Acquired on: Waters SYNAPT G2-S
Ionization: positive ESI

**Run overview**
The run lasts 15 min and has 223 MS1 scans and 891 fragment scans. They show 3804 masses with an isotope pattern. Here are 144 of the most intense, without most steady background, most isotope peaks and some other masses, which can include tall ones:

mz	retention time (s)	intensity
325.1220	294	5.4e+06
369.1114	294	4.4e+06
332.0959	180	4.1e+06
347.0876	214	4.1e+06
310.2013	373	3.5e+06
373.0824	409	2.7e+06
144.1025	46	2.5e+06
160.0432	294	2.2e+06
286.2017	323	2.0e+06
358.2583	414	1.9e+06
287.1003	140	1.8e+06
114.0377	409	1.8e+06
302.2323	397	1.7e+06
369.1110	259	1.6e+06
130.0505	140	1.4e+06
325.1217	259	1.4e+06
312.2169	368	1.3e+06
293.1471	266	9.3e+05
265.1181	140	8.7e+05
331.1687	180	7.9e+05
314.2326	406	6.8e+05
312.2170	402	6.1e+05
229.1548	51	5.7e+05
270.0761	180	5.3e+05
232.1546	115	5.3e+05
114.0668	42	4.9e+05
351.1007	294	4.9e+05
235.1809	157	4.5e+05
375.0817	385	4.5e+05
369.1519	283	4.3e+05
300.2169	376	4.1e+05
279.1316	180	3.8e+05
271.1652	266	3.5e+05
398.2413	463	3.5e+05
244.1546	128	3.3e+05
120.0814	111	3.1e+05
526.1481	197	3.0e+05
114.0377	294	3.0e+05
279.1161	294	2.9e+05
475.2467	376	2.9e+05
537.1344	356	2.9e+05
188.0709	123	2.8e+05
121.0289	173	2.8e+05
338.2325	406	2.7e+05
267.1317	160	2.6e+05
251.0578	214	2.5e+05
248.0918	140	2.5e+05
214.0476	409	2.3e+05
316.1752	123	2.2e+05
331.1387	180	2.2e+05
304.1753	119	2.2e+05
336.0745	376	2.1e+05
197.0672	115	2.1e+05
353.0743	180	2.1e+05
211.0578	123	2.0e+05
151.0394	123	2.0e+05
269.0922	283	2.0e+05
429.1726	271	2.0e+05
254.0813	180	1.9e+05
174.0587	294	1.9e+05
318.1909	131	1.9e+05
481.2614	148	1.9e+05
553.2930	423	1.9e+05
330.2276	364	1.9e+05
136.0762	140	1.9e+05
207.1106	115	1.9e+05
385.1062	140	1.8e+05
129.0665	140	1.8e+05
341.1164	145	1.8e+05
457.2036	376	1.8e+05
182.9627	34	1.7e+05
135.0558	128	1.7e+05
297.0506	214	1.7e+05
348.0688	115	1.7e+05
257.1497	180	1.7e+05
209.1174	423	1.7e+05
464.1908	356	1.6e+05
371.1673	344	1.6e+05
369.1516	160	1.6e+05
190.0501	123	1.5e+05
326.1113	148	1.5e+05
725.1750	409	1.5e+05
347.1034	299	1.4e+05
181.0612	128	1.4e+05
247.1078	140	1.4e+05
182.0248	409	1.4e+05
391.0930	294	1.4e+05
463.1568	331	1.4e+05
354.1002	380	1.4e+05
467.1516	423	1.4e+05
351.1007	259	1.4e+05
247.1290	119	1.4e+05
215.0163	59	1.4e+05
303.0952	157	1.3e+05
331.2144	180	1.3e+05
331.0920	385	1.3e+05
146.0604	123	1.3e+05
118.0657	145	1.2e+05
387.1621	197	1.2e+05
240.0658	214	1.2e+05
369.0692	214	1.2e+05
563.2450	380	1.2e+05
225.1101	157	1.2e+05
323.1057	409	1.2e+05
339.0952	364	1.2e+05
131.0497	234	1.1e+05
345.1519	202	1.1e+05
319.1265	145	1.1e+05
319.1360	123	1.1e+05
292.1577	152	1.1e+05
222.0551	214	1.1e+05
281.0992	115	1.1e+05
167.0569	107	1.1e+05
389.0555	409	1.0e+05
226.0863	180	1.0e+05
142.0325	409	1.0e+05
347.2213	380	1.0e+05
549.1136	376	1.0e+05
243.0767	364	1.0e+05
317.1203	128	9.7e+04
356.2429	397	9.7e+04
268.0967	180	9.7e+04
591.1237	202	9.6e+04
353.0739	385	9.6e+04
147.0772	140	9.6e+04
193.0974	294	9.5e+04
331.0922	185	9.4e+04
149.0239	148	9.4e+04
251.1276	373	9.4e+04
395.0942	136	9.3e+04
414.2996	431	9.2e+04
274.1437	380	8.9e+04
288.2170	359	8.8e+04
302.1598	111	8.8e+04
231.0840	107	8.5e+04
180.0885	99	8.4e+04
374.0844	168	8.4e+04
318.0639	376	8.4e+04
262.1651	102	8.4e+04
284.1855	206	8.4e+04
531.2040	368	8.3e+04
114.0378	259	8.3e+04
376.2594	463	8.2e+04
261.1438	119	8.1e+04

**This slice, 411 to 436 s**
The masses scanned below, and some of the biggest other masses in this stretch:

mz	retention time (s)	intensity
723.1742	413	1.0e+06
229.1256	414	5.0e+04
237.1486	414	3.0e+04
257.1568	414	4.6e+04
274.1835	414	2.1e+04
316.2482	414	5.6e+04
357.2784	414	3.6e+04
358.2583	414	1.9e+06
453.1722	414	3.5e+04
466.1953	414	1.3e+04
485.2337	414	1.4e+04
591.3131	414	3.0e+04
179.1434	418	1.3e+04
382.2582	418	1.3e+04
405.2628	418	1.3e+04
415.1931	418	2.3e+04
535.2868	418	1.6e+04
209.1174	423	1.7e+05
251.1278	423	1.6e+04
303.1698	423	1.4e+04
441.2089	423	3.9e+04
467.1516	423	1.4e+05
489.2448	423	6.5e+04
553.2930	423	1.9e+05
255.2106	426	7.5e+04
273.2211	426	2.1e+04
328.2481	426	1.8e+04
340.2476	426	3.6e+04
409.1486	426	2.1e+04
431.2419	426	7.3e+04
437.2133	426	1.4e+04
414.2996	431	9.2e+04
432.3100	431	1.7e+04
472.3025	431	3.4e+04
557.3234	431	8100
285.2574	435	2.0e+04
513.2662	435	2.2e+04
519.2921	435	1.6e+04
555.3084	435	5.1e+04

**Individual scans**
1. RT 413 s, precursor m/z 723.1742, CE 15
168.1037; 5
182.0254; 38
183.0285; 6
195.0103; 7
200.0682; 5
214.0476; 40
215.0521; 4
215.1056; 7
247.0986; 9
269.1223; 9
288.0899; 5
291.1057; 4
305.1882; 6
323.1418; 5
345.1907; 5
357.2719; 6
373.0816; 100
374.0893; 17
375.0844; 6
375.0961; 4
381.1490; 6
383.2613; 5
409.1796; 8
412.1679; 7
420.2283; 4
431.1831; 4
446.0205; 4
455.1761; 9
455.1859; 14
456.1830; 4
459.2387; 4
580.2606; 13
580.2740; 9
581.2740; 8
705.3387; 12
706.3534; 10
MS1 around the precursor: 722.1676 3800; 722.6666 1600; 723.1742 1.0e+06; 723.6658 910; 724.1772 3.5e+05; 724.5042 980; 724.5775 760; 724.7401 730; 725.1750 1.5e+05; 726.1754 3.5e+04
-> [2M+Na]+ of C16H18N2O5S; probably penicillin v, CC1(C)SC2C(NC(=O)COc3ccccc3)C(=O)N2C1C(=O)O or a near isomer. Another ion of the same compound would help confirm this. (p = 0.75)

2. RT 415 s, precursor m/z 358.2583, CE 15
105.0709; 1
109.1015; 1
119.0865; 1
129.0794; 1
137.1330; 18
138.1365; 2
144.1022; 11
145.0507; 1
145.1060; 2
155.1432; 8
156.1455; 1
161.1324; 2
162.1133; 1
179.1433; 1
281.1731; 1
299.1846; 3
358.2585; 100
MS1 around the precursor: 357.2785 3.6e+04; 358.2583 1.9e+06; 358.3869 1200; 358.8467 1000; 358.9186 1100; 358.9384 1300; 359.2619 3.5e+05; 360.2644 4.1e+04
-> C19H36NO5+; most likely C19H35NO5 as [M+H]+. No structure assigned. (p = 0.87).
Annotated peaks:
m/z 358.2585 C19H36NO5+ precursor
m/z 299.1846 C16H27O5+
m/z 179.1433 C12H19O+
m/z 161.1324 C12H17+
m/z 155.1432 C10H19O+
m/z 145.0507 C6H9O4+
m/z 144.1022 C7H14NO2+
m/z 137.1330 C10H17+
m/z 109.1015 C8H13+
m/z 105.0709 C8H9+

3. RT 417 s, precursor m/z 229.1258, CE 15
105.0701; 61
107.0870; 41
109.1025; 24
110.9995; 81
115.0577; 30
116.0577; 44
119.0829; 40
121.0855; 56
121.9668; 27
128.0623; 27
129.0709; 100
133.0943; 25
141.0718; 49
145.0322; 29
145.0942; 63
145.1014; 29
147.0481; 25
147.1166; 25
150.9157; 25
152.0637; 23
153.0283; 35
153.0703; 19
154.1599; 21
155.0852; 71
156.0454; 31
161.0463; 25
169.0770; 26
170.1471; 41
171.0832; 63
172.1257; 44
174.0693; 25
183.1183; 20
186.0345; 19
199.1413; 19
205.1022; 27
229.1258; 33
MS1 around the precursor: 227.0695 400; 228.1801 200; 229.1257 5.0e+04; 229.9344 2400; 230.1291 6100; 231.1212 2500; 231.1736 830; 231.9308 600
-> Low-mass fragments fit 109.1025 C8H13+, 107.0870 C8H11+. Formula: undetermined. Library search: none.

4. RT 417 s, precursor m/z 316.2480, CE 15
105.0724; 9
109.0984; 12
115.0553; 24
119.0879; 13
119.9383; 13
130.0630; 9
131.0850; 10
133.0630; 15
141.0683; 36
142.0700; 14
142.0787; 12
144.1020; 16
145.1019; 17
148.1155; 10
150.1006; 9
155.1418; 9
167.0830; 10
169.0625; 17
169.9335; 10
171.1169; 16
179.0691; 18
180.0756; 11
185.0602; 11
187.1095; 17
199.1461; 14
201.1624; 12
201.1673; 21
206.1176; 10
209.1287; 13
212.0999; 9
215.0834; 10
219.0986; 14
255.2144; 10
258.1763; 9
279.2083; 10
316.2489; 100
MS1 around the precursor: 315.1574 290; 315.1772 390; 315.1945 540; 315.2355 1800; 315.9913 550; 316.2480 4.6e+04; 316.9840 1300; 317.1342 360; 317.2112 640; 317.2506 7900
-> Best ion formula, uncertain: C17H34NO4+. This scan alone may not settle the call. Much of the strong signal is not assigned to this ion.

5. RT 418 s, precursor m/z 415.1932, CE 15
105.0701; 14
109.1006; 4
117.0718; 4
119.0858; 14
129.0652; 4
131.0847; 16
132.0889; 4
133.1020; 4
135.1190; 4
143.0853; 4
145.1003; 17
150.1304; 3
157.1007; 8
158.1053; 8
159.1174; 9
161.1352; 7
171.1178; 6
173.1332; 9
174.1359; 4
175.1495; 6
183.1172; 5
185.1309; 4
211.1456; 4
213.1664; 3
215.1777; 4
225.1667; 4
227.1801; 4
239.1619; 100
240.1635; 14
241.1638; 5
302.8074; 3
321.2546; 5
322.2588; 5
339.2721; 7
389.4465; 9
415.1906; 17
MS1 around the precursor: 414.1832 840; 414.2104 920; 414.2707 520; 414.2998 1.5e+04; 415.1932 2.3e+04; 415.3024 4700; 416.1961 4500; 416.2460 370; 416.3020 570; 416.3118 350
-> Mass differences fit C6H8O6 to 239.1619. Low-mass fragments fit 173.1332 C13H17+, 171.1178 C13H15+, 159.1174 C12H15+, 119.0858 C9H11+, 105.0701 C8H9+. Formula: undetermined. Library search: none.

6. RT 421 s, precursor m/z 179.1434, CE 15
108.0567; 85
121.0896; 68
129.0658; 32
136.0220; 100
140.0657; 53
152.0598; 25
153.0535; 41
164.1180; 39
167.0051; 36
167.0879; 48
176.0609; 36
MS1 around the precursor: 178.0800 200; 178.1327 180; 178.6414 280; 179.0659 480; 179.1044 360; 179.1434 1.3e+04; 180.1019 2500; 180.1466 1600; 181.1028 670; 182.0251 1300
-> Best ion formula, uncertain: C12H19O+. Another ion of the same compound would help confirm this. Much of the strong signal is not assigned to this ion.

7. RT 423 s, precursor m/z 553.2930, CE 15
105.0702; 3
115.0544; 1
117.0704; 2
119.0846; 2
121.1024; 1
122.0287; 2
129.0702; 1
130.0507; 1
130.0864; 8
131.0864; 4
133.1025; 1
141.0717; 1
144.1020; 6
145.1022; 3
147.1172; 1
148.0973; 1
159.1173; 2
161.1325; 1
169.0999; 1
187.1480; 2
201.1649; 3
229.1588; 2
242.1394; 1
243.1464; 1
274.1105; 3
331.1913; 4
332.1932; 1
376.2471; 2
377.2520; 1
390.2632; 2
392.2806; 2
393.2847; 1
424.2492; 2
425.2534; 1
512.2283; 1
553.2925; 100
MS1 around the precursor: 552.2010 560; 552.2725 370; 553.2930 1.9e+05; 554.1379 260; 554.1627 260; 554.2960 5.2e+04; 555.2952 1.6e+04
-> Mass differences fit C5H7NO3 to 424.2492. Low-mass fragments fit 161.1325 C12H17+, 159.1173 C12H15+, 148.0973 C6H14NO3+, 147.1172 C11H15+, 145.1022 C11H13+, 131.0864 C10H11+, 129.0702 C10H9+, 121.1024 C9H13+, 117.0704 C9H9+, 115.0544 C9H7+, 105.0702 C8H9+. Formula: undetermined. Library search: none.

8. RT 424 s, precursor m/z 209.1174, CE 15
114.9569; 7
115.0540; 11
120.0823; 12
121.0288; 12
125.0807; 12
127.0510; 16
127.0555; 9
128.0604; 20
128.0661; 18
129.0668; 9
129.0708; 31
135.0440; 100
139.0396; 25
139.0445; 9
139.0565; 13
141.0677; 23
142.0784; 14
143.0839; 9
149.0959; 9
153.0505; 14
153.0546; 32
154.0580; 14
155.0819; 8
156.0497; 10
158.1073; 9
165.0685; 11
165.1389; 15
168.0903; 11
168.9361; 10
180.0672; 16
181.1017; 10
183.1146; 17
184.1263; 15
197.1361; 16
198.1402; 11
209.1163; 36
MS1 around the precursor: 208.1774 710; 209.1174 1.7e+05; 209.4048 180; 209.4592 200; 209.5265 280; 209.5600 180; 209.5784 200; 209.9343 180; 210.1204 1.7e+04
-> Mass differences fit C4H8 to 153.0546. Formula candidates: C12H17O3+ 0.27. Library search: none.

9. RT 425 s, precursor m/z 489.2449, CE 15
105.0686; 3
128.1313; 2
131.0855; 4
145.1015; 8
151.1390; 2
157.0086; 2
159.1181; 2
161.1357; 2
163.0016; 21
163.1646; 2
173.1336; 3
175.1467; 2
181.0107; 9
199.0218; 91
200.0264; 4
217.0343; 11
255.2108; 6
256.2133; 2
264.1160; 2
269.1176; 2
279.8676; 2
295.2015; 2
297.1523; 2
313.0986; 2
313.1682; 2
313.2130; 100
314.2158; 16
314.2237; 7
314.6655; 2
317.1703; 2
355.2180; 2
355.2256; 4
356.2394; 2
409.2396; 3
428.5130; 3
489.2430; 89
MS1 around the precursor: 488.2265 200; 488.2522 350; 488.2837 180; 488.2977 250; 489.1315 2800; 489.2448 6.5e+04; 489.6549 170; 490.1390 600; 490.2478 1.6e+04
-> [M+Na]+ of C25H38O8; probably Androsterone glucuronide, CC12CCC3C(CCC4CC(OC5OC(C(=O)O)C(O)C(O)C5O)CCC43C)C1CCC2=O or a near isomer. (p = 0.87).
Annotated peaks:
m/z 489.2430 C25H38NaO8+ precursor
m/z 313.2130 C19H30NaO2+
m/z 217.0343 C8H9O7+
m/z 199.0218 C6H8NaO6+
m/z 181.0107 C6H6NaO5+
m/z 145.1015 C11H13+
m/z 131.0855 C10H11+

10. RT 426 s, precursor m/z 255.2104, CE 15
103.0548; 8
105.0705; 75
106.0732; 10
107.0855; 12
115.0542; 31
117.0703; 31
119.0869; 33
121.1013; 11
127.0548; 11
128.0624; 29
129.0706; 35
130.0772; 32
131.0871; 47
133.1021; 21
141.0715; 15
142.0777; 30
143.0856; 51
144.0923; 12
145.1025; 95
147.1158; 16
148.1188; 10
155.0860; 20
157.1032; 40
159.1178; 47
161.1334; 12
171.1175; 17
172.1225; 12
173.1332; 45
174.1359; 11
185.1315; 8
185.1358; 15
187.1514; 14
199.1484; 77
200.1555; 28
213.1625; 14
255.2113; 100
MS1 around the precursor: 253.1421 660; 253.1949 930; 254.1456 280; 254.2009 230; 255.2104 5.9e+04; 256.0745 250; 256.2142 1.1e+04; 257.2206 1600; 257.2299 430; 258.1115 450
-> The ion is C19H27+. (p = 0.97).
Annotated peaks:
m/z 255.2113 C19H27+ precursor
m/z 213.1625 C16H21+
m/z 199.1484 C15H19+
m/z 185.1315 C14H17+
m/z 173.1332 C13H17+
m/z 171.1175 C13H15+
m/z 161.1334 C12H17+
m/z 159.1178 C12H15+
m/z 155.0860 C12H11+
m/z 147.1158 C11H15+
m/z 145.1025 C11H13+
m/z 143.0856 C11H11+
m/z 133.1021 C10H13+
m/z 131.0871 C10H11+
m/z 129.0706 C10H9+
m/z 127.0548 C10H7+
m/z 121.1013 C9H13+
m/z 119.0869 C9H11+
m/z 117.0703 C9H9+
m/z 115.0542 C9H7+
m/z 107.0855 C8H11+
m/z 105.0705 C8H9+
m/z 103.0548 C8H7+

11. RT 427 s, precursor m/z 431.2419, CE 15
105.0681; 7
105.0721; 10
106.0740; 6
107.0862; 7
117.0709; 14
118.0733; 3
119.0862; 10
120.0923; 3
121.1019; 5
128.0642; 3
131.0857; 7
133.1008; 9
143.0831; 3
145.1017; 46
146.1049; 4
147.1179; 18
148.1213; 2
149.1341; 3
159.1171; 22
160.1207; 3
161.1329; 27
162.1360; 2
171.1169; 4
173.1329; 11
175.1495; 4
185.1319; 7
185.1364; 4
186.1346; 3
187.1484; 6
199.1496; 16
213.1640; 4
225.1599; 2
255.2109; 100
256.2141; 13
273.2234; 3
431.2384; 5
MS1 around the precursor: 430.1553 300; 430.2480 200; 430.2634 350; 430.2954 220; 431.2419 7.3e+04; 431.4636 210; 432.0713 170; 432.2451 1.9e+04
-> [M+H-2H2O]+ of C25H38O8; probably Androsterone glucuronide, CC12CCC3C(CCC4CC(OC5OC(C(=O)O)C(O)C(O)C5O)CCC43C)C1CCC2=O or a near isomer. (p = 0.81).
Annotated peaks:
m/z 431.2384 C25H35O6+ precursor
m/z 255.2109 C19H27+
m/z 199.1496 C15H19+
m/z 187.1484 C14H19+
m/z 185.1319 C14H17+
m/z 173.1329 C13H17+
m/z 171.1169 C13H15+
m/z 161.1329 C12H17+
m/z 159.1171 C12H15+
m/z 147.1179 C11H15+
m/z 145.1017 C11H13+
m/z 133.1008 C10H13+
m/z 131.0857 C10H11+
m/z 121.1019 C9H13+
m/z 119.0862 C9H11+
m/z 117.0709 C9H9+
m/z 107.0862 C8H11+

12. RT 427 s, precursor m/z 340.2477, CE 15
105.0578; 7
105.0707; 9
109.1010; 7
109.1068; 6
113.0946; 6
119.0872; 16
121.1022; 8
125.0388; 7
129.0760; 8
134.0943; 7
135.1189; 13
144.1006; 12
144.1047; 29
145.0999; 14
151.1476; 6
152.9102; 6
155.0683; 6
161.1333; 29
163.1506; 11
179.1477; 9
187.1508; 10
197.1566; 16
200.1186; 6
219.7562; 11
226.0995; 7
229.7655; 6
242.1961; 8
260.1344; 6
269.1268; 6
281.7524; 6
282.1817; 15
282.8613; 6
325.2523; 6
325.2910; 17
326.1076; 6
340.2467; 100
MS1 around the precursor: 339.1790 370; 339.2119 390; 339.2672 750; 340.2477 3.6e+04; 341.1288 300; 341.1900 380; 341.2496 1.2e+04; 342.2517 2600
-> Best ion formula, uncertain: C19H34NO4+.

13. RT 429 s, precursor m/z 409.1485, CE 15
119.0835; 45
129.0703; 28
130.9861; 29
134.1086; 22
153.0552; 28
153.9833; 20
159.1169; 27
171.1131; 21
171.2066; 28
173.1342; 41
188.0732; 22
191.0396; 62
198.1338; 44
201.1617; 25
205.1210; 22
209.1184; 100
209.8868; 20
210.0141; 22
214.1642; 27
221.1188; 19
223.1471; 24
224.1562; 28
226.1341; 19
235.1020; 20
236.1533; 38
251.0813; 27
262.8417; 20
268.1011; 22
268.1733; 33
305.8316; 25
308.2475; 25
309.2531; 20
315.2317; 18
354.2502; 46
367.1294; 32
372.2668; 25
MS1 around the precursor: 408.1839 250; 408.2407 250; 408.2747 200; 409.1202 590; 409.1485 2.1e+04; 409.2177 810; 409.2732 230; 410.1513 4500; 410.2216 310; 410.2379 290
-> Best ion formula, uncertain: C20H25O9+. Another ion of the same compound would help confirm this. Much of the strong signal is not assigned to this ion.

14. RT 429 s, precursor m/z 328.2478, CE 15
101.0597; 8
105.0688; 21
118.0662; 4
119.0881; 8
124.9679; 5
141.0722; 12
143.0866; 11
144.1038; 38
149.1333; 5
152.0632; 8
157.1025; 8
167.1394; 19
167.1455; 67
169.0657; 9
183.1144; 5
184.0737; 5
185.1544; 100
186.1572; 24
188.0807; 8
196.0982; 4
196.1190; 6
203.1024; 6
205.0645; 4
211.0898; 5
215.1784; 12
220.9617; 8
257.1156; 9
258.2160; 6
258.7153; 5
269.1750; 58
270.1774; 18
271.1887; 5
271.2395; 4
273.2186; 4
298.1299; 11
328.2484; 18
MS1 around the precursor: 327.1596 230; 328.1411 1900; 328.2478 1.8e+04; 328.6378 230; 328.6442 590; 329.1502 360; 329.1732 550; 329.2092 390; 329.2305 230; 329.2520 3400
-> Best ion formula, uncertain: C18H34NO4+. (p = 0.61).
Annotated peaks:
m/z 328.2484 C18H34NO4+ precursor
m/z 271.1887 C15H27O4+
m/z 269.1750 C15H25O4+
m/z 215.1784 C16H23+
m/z 185.1544 C11H21O2+
m/z 157.1025 C12H13+
m/z 149.1333 C11H17+
m/z 143.0866 C11H11+
m/z 118.0662 C8H8N+
m/z 105.0688 C8H9+
m/z 101.0597 C5H9O2+

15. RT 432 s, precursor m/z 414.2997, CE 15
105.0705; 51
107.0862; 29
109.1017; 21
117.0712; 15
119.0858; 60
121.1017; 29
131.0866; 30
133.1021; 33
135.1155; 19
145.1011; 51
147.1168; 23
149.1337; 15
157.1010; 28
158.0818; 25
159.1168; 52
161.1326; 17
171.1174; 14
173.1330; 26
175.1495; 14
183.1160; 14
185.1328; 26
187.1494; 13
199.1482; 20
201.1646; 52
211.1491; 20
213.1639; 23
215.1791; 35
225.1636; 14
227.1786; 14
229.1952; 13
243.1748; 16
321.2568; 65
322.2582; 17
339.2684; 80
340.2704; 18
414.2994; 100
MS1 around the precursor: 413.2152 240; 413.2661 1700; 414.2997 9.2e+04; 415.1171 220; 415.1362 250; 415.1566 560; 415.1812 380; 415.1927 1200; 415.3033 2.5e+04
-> The ion is C26H40NO3+. (p = 1.00).
Annotated peaks:
m/z 414.2994 C26H40NO3+ precursor
m/z 339.2684 C24H35O+
m/z 321.2568 C24H33+
m/z 243.1748 C17H23O+
m/z 229.1952 C17H25+
m/z 227.1786 C17H23+
m/z 225.1636 C17H21+
m/z 215.1791 C16H23+
m/z 213.1639 C16H21+
m/z 211.1491 C16H19+
m/z 201.1646 C15H21+
m/z 199.1482 C15H19+
m/z 187.1494 C14H19+
m/z 185.1328 C14H17+
m/z 183.1160 C14H15+
m/z 175.1495 C13H19+
m/z 173.1330 C13H17+
m/z 171.1174 C13H15+
m/z 161.1326 C12H17+
m/z 159.1168 C12H15+
m/z 158.0818 C7H12NO3+
m/z 157.1010 C12H13+
m/z 149.1337 C11H17+
m/z 147.1168 C11H15+
m/z 145.1011 C11H13+
m/z 133.1021 C10H13+
m/z 131.0866 C10H11+
m/z 121.1017 C9H13+
m/z 119.0858 C9H11+
m/z 117.0712 C9H9+
m/z 109.1017 C8H13+
m/z 107.0862 C8H11+
m/z 105.0705 C8H9+

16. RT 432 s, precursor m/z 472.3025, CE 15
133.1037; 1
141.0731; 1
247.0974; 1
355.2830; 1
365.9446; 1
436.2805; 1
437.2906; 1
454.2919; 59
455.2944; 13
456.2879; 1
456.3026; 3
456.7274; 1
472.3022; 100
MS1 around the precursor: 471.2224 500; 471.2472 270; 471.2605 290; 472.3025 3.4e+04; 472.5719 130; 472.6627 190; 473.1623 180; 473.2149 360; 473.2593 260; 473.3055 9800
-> Best ion formula, uncertain: C26H43NNaO5+. This scan alone may not settle the call. (p = 0.72).
Annotated peaks:
m/z 472.3022 C26H43NNaO5+ precursor
m/z 454.2919 C26H41NNaO4+

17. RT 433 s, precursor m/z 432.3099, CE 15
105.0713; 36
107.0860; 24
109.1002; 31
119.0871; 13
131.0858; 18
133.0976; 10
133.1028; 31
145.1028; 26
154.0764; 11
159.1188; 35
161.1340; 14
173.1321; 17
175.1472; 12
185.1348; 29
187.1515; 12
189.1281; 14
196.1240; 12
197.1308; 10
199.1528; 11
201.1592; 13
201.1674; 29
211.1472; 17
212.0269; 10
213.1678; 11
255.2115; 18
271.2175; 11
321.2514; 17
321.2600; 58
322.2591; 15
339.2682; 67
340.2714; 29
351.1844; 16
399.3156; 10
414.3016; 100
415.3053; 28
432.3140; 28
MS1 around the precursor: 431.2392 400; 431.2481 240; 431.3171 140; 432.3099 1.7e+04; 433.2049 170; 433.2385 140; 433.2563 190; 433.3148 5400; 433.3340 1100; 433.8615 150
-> The ion is C26H42NO4+. (p = 0.99).
Annotated peaks:
m/z 432.3140 C26H42NO4+ precursor
m/z 414.3016 C26H40NO3+
m/z 339.2682 C24H35O+
m/z 321.2600 C24H33+
m/z 255.2115 C19H27+
m/z 211.1472 C16H19+
m/z 189.1281 C13H17O+
m/z 175.1472 C13H19+
m/z 173.1321 C13H17+
m/z 161.1340 C12H17+
m/z 131.0858 C10H11+
m/z 109.1002 C8H13+
m/z 107.0860 C8H11+
m/z 105.0713 C8H9+

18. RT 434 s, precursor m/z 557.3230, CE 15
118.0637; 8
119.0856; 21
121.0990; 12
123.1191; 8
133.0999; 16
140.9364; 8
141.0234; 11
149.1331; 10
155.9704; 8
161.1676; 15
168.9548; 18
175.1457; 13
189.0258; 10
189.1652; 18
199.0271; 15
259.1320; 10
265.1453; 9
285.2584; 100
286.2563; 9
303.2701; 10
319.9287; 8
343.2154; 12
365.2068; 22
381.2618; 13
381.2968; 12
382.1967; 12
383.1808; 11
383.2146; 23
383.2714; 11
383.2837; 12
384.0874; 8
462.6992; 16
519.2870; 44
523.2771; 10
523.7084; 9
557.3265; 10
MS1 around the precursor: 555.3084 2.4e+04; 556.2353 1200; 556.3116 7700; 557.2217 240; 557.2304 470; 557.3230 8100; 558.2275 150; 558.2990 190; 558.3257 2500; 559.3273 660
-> Low-mass fragments fit 149.1331 C11H17+, 119.0856 C9H11+. Formula: undetermined. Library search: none.

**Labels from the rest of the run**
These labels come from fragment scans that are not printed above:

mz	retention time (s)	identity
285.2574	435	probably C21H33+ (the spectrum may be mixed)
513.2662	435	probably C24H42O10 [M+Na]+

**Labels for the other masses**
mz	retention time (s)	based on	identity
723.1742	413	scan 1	likely penicillin v or an isomer, C16H18N2O5S [2M+Na]+
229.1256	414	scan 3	no label
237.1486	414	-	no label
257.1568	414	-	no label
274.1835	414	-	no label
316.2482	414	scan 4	tentatively C17H34NO4+ (the spectrum may be mixed)
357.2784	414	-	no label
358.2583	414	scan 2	probably C19H35NO5 [M+H]+
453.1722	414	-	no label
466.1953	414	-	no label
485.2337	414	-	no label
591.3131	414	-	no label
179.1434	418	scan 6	tentatively C12H19O+ (the spectrum may be mixed)
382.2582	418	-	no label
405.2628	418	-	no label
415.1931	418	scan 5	no label
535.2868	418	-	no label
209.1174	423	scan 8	no label
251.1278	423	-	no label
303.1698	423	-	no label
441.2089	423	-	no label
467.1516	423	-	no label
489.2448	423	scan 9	likely Androsterone glucuronide or an isomer, C25H38O8 [M+Na]+
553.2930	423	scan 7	no label
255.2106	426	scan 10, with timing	C19H27+, probably an in-source fragment of the molecule that gives 431.2419 (likely Androsterone glucuronide or an isomer)
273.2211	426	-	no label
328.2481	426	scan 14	tentatively C18H34NO4+
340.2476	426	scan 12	tentatively C19H34NO4+
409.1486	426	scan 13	tentatively C20H25O9+ (the spectrum may be mixed)
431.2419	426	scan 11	likely Androsterone glucuronide or an isomer, C25H38O8 [M+H-2H2O]+
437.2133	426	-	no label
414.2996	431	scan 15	C26H40NO3+
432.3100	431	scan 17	C26H42NO4+
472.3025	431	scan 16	tentatively C26H43NNaO5+
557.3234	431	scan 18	no label
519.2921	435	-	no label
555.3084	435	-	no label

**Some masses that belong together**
- At 426 s, 2 masses probably come from one molecule, likely Androsterone glucuronide or an isomer (C25H38O8): 431.2419 [M+H-2H2O]+ and 255.2106 fragment.